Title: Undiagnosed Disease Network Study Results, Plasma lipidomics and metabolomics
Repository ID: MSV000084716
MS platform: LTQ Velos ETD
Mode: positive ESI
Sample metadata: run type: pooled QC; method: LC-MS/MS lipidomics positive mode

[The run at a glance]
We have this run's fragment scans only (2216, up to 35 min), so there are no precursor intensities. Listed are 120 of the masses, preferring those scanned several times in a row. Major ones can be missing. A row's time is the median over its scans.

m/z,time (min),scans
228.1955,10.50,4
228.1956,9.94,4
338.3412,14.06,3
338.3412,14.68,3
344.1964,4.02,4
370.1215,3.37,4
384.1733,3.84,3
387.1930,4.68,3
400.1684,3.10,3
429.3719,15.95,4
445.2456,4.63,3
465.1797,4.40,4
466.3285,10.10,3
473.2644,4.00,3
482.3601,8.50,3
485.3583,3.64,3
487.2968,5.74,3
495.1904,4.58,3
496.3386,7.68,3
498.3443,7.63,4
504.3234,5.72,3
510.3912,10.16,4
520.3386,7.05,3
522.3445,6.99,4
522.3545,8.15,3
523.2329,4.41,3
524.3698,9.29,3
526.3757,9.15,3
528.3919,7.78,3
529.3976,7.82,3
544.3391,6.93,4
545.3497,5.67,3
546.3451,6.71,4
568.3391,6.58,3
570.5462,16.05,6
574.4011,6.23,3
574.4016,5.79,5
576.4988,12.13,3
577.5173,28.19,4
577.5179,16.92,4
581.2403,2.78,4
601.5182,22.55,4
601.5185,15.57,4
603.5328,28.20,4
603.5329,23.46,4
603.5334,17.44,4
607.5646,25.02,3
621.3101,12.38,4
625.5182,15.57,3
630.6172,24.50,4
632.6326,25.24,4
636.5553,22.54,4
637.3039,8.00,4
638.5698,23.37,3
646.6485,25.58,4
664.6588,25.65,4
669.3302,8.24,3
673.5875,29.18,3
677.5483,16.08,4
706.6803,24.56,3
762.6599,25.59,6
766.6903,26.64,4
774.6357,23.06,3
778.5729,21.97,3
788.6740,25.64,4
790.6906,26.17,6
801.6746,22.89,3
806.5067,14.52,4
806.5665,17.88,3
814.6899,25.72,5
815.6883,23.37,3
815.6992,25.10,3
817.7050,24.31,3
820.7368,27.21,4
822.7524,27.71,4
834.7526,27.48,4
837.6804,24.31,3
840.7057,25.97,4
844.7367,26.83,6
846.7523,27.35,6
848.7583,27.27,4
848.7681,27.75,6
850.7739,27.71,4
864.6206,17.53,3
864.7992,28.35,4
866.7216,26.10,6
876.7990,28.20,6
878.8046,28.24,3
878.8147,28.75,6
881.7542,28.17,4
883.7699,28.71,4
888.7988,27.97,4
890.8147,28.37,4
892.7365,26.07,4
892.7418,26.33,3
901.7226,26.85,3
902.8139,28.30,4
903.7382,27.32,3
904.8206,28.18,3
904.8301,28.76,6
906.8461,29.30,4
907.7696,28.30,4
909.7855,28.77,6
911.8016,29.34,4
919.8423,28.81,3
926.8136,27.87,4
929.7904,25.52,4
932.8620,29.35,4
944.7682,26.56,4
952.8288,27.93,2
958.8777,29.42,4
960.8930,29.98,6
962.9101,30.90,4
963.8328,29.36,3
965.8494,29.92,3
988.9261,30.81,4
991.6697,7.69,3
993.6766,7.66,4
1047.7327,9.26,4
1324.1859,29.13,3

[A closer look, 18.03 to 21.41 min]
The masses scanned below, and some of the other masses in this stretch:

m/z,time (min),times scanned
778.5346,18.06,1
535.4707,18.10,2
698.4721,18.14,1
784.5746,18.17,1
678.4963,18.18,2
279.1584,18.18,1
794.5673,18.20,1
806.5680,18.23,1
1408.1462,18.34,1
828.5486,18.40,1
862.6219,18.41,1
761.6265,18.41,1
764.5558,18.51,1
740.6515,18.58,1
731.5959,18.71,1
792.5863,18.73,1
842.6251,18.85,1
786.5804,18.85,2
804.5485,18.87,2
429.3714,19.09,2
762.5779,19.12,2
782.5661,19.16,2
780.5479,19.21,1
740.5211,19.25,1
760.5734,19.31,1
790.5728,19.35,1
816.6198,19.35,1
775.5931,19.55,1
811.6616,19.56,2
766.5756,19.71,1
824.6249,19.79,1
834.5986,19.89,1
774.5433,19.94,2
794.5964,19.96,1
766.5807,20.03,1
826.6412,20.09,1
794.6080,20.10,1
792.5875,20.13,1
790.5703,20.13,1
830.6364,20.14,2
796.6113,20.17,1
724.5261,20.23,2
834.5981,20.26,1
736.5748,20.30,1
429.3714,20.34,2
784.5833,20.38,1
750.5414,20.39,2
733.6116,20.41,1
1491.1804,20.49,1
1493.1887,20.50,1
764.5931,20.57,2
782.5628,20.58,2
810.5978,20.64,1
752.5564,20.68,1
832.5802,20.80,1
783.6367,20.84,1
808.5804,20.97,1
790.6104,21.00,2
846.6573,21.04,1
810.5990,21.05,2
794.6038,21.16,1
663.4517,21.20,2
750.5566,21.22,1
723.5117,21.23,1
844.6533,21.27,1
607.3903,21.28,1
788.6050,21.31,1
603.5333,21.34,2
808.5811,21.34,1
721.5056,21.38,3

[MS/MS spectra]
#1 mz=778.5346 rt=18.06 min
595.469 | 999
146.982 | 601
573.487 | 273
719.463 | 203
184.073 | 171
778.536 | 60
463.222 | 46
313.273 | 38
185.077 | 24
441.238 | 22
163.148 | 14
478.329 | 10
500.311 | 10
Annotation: Ion formula probably C42H78NNaO8P+.
Assigned peaks:
  778.536 precursor
  719.463 C39H69NaO8P+
  573.487 C37H65O4+
  463.222 C23H37NaO6P+
  146.982 C2H5NaO4P+

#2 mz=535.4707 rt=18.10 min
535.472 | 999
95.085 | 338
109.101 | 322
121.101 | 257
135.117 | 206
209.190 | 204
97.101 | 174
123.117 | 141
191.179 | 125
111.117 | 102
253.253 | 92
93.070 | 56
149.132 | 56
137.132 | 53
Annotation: Composition C34H63O4+; not identified further.
Assigned peaks:
  535.472 precursor
  253.253 C17H33O+
  209.190 C14H25O+
  191.179 C14H23+
  149.132 C11H17+
  137.132 C10H17+
  135.117 C10H15+
  123.117 C9H15+
  121.101 C9H13+
  111.117 C8H15+
  109.101 C8H13+
  97.101 C7H13+
  95.085 C7H11+
  93.070 C7H9+

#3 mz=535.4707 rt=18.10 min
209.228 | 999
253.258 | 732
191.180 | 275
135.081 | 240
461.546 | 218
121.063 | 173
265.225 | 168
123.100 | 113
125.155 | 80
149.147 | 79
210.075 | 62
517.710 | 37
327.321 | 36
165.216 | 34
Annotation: Composition C34H63O4+; not identified further. A better scan would help confirm this.

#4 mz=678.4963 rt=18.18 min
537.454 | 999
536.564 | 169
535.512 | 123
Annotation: Reads as inorganic or metal-containing ion. A better scan would help confirm this.

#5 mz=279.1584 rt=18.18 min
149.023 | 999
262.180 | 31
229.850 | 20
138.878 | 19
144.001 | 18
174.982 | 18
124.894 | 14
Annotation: Ion C16H23O4+, likely [M+H]+ of C16H22O4; structure open. Likely class: Benzene and substituted derivatives.
Assigned peaks:
  149.023 C8H5O3+
Structure candidates for C16H22O4 [M+H]+, most likely first:
  Dibutyl phthalate, CCCCOC(=O)c1ccccc1C(=O)OCCCC: 29%
  Diisobutyl phthalate, CC(C)COC(=O)c1ccccc1C(=O)OCC(C)C: 8%
  Octyl hydrogen phthalate, CCCCCCCCOC(=O)c1ccccc1C(=O)O: 5%
  MEHP, CCCCC(CC)COC(=O)c1ccccc1C(=O)O: 5%
  not listed: 53%

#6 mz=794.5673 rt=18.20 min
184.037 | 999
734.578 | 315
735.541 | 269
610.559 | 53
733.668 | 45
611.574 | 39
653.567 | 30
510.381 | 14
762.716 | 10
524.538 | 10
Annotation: Ion C45H81NO8P+, likely [M+H]+ of C45H80NO8P; structure open. Likely class: Glycerophospholipids.
Assigned peaks:
  184.037 C4H11NO5P+

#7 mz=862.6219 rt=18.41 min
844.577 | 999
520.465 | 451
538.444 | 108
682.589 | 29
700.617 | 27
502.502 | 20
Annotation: Ion formula probably C46H88NO13+. A better scan would help confirm this. Some main peaks are unassigned, so the spectrum may be mixed.

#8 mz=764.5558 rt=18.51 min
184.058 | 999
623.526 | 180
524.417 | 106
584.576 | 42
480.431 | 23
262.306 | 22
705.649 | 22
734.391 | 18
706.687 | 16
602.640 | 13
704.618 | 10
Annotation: Ion formula probably C44H79NO7P+. A better scan would help confirm this.

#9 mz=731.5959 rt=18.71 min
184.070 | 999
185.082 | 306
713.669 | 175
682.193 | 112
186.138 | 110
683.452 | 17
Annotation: Ion formula probably C41H82N2O6P+. The selected precursor is its M+2 isotope peak.

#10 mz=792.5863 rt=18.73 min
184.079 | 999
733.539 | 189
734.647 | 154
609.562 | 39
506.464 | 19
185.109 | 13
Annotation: Ion formula probably C46H83NO7P+. A better scan would help confirm this. Some main peaks are unassigned, so the spectrum may be mixed.

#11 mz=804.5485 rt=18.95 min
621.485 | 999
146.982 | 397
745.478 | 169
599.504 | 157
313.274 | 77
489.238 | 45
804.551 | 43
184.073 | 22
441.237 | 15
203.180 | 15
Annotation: Ion C44H80NNaO8P+, likely [M+Na]+ of C44H80NO8P; structure open.
Assigned peaks:
  804.551 precursor
  745.478 C41H71NaO8P+
  599.504 C39H67O4+
  489.238 C25H39NaO6P+
  313.274 C19H37O3+
  146.982 C2H5NaO4P+

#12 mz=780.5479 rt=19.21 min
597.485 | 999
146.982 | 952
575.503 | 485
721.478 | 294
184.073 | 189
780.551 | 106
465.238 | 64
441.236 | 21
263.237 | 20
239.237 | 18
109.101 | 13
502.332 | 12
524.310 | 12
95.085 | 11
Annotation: Ion C42H80NNaO8P+, likely [M+Na]+ of C42H80NO8P; structure open. Likely class: Glycerophospholipids.
Assigned peaks:
  780.551 precursor
  721.478 C39H71NaO8P+
  575.503 C37H67O4+
  465.238 C23H39NaO6P+
  146.982 C2H5NaO4P+

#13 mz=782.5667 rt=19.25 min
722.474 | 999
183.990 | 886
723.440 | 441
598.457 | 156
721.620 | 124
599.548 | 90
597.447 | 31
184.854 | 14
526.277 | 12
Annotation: Ion formula probably C44H81NO8P+. Some main peaks are unassigned, so the spectrum may be mixed.

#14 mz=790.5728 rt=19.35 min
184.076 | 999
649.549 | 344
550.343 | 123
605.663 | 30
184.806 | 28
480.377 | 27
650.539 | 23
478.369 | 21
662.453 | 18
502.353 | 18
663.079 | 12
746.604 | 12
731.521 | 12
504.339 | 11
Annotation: Ion formula probably C46H81NO7P+.
Assigned peaks:
  550.343 C31H51O6P+•
  184.076 C12H10NO+

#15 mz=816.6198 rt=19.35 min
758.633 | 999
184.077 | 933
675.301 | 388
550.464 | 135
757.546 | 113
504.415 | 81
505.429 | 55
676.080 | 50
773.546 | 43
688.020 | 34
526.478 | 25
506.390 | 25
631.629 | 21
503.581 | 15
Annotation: Ion formula probably C44H87N3O8P+. This ion alone may not settle the call.

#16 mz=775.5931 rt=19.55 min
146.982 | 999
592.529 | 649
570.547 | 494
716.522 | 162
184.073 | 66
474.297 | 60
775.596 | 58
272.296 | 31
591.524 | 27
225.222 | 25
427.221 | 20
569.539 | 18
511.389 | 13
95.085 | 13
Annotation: Ion formula probably C42H84N2O8P+. A better scan would help confirm this.
Assigned peaks:
  775.596 precursor
  716.522 C39H75NO8P+
  592.529 C37H70NO4+
  570.547 C35H72NO4+
  474.297 C24H45NO6P+
  184.073 C5H15NO4P+

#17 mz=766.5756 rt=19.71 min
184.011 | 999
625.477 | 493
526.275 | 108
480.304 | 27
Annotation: Ion formula probably C44H81NO7P+. A better scan would help confirm this. Some main peaks are unassigned, so the spectrum may be mixed.

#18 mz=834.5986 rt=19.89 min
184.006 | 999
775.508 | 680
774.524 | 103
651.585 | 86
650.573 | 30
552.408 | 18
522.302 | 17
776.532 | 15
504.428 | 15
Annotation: Tentatively the lipid PC 38:3 (C46H86NO8P, [M+Na]+). This ion alone may not settle the call.
Assigned peaks:
  651.585 C41H80O3P+

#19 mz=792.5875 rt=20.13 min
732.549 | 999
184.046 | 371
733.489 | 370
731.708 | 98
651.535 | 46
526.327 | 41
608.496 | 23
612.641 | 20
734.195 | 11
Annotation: Ion formula probably C46H83NO7P+.

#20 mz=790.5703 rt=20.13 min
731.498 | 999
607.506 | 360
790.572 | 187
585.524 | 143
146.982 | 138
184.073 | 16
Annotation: Ion C44H82NNaO7P+, likely [M+Na]+ of C44H82NO7P; structure open. Likely class: Glycerophospholipids.
Assigned peaks:
  790.572 precursor
  731.498 C41H73NaO7P+
  585.524 C39H69O3+
  146.982 C2H5NaO4P+

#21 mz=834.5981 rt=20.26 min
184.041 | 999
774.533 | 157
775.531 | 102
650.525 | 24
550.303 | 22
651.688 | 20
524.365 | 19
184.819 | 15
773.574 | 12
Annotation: Ion formula probably C48H85NO8P+. A better scan would help confirm this.

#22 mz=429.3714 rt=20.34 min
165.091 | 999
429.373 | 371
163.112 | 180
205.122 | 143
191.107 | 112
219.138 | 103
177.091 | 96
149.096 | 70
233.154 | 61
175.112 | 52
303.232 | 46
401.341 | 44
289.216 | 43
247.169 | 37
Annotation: Composition C29H49O2+; not identified further.
Assigned peaks:
  429.373 precursor
  401.341 C27H45O2+
  303.232 C20H31O2+
  289.216 C19H29O2+
  233.154 C15H21O2+
  219.138 C14H19O2+
  205.122 C13H17O2+
  191.107 C12H15O2+
  177.091 C11H13O2+
  175.112 C12H15O+
  165.091 C10H13O2+
  163.112 C11H15O+
  149.096 C10H13O+

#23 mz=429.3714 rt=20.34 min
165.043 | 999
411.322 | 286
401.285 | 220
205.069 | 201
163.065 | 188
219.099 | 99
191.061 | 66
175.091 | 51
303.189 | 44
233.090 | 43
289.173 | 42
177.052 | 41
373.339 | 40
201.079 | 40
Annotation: Composition C29H49O2+; not identified further. A better scan would help confirm this. Some main peaks are unassigned, so the spectrum may be mixed.

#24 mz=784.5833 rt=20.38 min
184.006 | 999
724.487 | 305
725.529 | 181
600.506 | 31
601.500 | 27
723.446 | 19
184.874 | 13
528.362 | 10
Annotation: Ion formula probably C44H83NO8P+. A better scan would help confirm this.

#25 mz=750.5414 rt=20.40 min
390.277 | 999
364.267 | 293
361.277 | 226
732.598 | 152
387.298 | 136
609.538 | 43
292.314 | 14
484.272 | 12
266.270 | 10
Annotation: Ion formula probably C43H77NO7P+.
Assigned peaks:
  609.538 C38H74O3P+
  390.277 C20H41NO4P+
  361.277 C26H35N+•

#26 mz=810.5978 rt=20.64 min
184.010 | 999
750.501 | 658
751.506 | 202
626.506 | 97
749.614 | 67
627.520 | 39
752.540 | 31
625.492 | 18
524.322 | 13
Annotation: Ion formula probably C46H85NO8P+. A better scan would help confirm this.

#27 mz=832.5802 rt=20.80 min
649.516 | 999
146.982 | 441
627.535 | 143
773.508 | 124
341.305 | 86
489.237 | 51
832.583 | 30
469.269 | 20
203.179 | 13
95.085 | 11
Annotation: Tentatively the lipid PC 38:4 (C46H84NO8P, [M+Na]+).
Assigned peaks:
  832.583 precursor
  773.508 C43H75NaO8P+
  627.535 C41H71O4+
  489.237 C25H39NaO6P+
  341.305 C21H41O3+
  146.982 C2H5NaO4P+

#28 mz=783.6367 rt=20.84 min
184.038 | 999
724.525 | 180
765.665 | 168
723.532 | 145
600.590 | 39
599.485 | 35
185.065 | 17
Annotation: Ion formula probably C45H88N2O6P+. A better scan would help confirm this.

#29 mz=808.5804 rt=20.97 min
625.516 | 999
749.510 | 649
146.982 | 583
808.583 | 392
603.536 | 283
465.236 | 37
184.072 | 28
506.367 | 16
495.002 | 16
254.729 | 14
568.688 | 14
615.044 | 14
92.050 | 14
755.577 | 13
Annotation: Ion formula probably C44H84NNaO8P+.
Assigned peaks:
  808.583 precursor
  749.510 C41H75NaO8P+
  603.536 C39H71O4+
  146.982 C2H5NaO4P+

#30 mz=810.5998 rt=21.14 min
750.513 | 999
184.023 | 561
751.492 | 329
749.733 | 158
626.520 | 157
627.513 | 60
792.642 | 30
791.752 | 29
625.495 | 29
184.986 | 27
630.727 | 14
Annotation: Ion formula probably C46H85NO8P+.

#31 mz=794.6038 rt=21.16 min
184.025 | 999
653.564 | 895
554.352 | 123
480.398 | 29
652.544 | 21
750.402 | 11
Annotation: Ion formula probably C46H85NO7P+.

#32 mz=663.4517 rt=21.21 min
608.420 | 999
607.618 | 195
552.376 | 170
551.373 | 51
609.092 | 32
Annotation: Composition C42H64O4P+; not identified further. A better scan would help confirm this.

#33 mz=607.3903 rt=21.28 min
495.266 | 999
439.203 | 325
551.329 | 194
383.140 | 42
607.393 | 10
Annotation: Ion C38H56O4P+, likely [M+H]+ of C38H55O4P; structure open.
Assigned peaks:
  607.393 precursor
  551.329 C34H48O4P+
  495.266 C30H40O4P+
  439.203 C26H32O4P+
  383.140 C22H24O4P+
Structure candidates for C38H55O4P [M+H]+, most likely first:
  CC(C)(C)c1ccc(OP(=O)(Oc2ccc(C(C)(C)C)cc2C(C)(C)C)Oc2ccc(C(C)(C)C)cc2C(C)(C)C)cc1 (in silico): 16%
  (2-tert-butylphenyl) bis(2,4-ditert-butylphenyl) phosphate, CC(C)(C)c1ccc(OP(=O)(Oc2ccccc2C(C)(C)C)Oc2ccc(C(C)(C)C)cc2C(C)(C)C)c(C(C)(C)C)c1: 4%
  not listed: 80%

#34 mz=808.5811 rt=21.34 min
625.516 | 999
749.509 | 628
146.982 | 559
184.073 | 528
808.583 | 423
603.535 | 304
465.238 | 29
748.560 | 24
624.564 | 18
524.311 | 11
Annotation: Ion formula probably C44H84NNaO8P+. Likely class: Glycerophospholipids.
Assigned peaks:
  808.583 precursor
  749.509 C41H75NaO8P+
  603.535 C39H71O4+
  146.982 C2H5NaO4P+

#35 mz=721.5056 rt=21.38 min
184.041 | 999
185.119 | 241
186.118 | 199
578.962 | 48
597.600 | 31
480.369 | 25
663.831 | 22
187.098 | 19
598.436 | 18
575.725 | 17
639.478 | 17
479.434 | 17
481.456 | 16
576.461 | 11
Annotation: Ion formula probably C38H73O12+. A better scan would help confirm this.

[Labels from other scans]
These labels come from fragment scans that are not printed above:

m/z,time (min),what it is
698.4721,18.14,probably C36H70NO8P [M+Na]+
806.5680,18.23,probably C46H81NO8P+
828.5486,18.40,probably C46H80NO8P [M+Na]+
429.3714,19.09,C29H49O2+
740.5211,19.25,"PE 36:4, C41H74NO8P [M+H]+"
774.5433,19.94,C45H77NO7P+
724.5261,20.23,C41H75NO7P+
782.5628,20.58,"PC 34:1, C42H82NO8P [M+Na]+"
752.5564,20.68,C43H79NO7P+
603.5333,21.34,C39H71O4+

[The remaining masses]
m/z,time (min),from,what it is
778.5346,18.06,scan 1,tentatively C42H78NNaO8P+
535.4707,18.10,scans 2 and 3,C34H63O4+
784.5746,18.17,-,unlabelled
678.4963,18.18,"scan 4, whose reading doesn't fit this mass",unlabelled
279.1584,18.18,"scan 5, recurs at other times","probably C16H22O4 [M+H]+ (perhaps background, or a peak's tail)"
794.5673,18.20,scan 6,probably C45H80NO8P [M+H]+
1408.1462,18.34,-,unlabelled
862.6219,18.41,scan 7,tentatively C46H88NO13+ (the spectrum may be mixed)
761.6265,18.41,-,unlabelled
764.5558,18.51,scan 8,tentatively C44H79NO7P+
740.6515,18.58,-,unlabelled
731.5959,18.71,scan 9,perhaps an isotope peak of C41H82N2O6P+
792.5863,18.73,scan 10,tentatively C46H83NO7P+ (the spectrum may be mixed)
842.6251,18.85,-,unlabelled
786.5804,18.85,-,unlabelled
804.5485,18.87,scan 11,probably C44H80NO8P [M+Na]+
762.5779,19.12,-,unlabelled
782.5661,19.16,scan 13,tentatively C44H81NO8P+ (the spectrum may be mixed)
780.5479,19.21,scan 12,probably C42H80NO8P [M+Na]+
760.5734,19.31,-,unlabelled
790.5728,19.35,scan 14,tentatively C46H81NO7P+
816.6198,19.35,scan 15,tentatively C44H87N3O8P+
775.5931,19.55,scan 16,tentatively C42H84N2O8P+
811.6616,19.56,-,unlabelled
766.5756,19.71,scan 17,tentatively C44H81NO7P+ (the spectrum may be mixed)
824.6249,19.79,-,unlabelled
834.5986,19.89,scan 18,"tentatively PC 38:3, C46H86NO8P [M+Na]+"
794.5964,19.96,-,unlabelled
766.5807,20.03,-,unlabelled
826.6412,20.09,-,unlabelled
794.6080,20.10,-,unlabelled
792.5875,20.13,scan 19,tentatively C46H83NO7P+
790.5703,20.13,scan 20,probably C44H82NO7P [M+Na]+
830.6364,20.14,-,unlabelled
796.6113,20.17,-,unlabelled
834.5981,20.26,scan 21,tentatively C48H85NO8P+
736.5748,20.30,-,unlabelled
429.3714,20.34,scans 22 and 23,C29H49O2+
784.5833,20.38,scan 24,tentatively C44H83NO8P+
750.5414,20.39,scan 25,tentatively C43H77NO7P+
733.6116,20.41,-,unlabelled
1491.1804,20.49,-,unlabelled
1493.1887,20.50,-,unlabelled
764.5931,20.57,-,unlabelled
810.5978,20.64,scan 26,tentatively C46H85NO8P+
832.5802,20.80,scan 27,"tentatively PC 38:4, C46H84NO8P [M+Na]+"
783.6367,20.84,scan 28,tentatively C45H88N2O6P+
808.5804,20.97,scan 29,tentatively C44H84NNaO8P+
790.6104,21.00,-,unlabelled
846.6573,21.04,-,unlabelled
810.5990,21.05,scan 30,tentatively C46H85NO8P+
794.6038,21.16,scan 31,tentatively C46H85NO7P+
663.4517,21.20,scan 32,probably C42H64O4P+
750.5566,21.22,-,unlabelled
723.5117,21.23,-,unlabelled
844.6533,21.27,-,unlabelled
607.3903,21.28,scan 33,probably C38H55O4P [M+H]+
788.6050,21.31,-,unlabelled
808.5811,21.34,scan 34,tentatively C44H84NNaO8P+
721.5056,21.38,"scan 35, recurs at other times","tentatively C38H73O12+ (perhaps background, or a peak's tail)"